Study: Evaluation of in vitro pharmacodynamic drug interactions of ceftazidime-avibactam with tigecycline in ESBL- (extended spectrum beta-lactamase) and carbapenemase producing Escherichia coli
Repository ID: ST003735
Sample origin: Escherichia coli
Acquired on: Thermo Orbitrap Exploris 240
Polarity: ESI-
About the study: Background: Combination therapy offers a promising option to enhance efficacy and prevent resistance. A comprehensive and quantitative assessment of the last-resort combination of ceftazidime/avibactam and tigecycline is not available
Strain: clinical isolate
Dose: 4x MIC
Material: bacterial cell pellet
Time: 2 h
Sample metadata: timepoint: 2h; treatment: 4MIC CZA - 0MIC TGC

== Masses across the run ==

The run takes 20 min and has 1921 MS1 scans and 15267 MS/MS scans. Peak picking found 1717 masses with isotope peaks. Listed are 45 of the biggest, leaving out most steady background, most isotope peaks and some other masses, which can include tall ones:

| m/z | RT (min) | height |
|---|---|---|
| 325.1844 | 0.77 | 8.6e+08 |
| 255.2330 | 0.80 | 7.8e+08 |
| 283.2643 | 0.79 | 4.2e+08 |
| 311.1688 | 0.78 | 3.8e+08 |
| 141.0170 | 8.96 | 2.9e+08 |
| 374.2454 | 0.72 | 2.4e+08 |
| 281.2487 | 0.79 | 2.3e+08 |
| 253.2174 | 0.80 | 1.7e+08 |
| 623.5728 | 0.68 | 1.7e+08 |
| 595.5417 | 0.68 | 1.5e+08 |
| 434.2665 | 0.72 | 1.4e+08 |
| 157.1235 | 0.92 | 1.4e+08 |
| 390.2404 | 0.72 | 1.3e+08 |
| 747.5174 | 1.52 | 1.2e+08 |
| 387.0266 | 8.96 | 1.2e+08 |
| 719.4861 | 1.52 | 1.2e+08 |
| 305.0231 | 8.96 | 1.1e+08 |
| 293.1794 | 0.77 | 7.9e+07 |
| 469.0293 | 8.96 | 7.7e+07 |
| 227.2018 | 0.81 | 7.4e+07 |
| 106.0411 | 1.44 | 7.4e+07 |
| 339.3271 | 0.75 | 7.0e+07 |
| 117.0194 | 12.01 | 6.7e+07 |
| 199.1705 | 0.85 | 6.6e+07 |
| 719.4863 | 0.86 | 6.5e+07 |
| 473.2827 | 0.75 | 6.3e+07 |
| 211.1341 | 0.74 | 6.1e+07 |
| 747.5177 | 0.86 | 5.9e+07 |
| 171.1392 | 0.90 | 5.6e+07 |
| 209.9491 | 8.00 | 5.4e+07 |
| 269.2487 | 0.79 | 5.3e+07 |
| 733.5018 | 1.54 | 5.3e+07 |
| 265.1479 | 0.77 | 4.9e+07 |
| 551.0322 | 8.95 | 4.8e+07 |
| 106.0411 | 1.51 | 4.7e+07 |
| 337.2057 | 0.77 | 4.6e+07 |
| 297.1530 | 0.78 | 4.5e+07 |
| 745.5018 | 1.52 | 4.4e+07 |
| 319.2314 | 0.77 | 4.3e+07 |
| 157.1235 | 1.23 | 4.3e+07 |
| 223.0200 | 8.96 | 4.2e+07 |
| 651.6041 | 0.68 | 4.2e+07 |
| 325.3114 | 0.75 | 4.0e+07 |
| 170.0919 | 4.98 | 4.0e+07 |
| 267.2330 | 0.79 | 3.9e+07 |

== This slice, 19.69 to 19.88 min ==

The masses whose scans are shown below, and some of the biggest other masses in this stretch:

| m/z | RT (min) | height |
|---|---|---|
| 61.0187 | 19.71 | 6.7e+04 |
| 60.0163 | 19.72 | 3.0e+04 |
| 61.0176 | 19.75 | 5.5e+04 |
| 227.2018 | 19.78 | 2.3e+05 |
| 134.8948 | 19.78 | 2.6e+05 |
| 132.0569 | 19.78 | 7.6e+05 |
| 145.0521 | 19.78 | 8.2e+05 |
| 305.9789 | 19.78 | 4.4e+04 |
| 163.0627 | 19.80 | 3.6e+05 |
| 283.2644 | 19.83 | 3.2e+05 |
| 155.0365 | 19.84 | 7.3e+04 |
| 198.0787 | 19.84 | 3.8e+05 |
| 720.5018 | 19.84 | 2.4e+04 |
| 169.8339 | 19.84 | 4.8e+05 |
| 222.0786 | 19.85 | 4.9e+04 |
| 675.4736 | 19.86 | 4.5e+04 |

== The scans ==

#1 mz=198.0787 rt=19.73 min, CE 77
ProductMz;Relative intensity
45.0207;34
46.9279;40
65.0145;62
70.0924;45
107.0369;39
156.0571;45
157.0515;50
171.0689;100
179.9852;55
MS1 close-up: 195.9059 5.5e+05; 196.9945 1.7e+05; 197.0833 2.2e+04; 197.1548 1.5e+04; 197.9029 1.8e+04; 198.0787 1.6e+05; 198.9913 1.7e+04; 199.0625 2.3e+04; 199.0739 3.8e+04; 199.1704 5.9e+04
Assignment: Composition C10H8N5-; not identified further. This scan alone may not settle the call.

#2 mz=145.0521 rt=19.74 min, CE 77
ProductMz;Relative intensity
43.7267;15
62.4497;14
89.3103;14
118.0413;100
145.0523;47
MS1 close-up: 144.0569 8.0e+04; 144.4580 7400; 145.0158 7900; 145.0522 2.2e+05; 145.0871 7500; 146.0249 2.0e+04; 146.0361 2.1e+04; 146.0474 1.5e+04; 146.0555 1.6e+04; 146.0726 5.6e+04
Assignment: Likely formula C7H6N4 ([M-H]-, ion C7H5N4-). This scan alone may not settle the call.
Peak assignments: m/z 145.0523 C7H5N4- (precursor); m/z 118.0413 C6H4N3- (loss of HCN)
Possible structures for C7H6N4 [M-H]- (probability): 3-(1H-imidazol-2-yl)pyrrol-2-imine, N=C1N=CC=C1c1ncc[nH]1: 0.25; 2-(1H-pyrazol-5-yl)pyrazine, c1cnc(-c2ccn[nH]2)cn1: 0.07; other: 0.68

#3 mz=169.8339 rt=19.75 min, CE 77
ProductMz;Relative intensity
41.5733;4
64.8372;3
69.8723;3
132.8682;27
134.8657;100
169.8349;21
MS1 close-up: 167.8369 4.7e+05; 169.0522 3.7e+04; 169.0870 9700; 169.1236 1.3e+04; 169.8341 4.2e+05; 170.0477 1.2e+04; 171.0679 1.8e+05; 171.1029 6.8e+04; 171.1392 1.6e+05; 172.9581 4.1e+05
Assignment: Likely inorganic or metal-containing ion. This scan alone may not settle the call.

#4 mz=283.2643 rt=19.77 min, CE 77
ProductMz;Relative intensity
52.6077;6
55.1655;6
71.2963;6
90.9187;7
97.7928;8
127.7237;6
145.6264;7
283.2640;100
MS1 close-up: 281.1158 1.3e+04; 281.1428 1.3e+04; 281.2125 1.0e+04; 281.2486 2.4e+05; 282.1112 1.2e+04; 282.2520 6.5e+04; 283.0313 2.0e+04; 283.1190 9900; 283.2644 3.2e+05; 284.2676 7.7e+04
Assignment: Composition C18H35O2-; not identified further. This scan alone may not settle the call.

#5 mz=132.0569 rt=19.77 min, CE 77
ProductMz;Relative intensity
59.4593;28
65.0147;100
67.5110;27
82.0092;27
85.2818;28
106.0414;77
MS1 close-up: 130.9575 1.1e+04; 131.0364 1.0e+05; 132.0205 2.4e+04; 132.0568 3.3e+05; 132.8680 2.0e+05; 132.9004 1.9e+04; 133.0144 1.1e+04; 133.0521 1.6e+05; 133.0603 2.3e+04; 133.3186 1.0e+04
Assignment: Likely formula C7H7N3 ([M-H]-, ion C7H6N3-).
Peak assignments: m/z 106.0414 C5H4N3- (loss of C2H2); m/z 65.0147 C3HN2- (loss of C4H5N)

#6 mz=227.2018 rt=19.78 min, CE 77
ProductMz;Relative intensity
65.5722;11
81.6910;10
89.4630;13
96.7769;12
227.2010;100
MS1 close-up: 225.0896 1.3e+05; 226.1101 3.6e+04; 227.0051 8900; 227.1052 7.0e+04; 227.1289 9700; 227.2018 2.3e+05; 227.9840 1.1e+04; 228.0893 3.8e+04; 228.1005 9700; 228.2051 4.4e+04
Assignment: Composition C14H27O2-; not identified further. This scan alone may not settle the call.

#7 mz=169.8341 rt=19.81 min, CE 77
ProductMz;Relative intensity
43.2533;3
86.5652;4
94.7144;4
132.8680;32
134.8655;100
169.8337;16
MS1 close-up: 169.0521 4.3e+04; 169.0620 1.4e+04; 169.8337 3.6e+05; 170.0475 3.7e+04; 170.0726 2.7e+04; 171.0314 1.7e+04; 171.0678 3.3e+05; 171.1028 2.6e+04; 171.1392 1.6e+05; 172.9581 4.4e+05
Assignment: Likely inorganic or metal-containing ion. This scan alone may not settle the call.

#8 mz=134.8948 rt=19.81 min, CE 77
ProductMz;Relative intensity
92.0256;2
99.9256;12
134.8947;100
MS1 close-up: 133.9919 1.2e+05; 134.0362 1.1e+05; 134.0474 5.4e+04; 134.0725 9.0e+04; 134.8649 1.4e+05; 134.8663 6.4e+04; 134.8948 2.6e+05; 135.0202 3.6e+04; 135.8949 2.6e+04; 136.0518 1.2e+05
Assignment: Likely inorganic or metal-containing ion. This scan alone may not settle the call. The spectrum may be mixed.

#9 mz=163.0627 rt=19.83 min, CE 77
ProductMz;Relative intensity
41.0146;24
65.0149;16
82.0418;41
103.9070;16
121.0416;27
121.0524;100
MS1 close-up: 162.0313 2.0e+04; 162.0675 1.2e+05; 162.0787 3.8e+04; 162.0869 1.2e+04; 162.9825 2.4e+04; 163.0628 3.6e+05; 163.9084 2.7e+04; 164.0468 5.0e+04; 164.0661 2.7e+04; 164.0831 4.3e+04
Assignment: Composition C7H7N4O-; not identified further.
Peak assignments: m/z 121.0524 C5H5N4- (loss of C2H2O); m/z 121.0416 C6H5N2O- (loss of CH2N2); m/z 82.0418 C3H4N3- (loss of C4H3NO); m/z 65.0149 C3HN2- (loss of C4H6N2O)

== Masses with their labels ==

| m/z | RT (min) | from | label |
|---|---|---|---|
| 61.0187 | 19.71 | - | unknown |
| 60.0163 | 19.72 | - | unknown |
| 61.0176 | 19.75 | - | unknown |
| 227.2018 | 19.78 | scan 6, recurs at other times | probably C14H27O2- (perhaps background, or a peak's tail) |
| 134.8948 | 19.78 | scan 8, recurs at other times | probably an inorganic or metal-containing ion (perhaps background, or a peak's tail) |
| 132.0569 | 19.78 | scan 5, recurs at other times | probably C7H7N3 [M-H]- (perhaps background, or a peak's tail) |
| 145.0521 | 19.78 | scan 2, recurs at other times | probably C7H6N4 [M-H]- (perhaps background, or a peak's tail) |
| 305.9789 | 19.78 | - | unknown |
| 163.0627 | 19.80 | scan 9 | C7H7N4O- |
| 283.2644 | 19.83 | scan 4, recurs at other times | probably C18H35O2- (perhaps background, or a peak's tail) |
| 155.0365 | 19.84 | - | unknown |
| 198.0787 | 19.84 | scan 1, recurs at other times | probably C10H8N5- (perhaps background, or a peak's tail) |
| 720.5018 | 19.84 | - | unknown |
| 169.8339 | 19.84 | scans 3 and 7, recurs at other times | probably an inorganic or metal-containing ion (perhaps background, or a peak's tail) |
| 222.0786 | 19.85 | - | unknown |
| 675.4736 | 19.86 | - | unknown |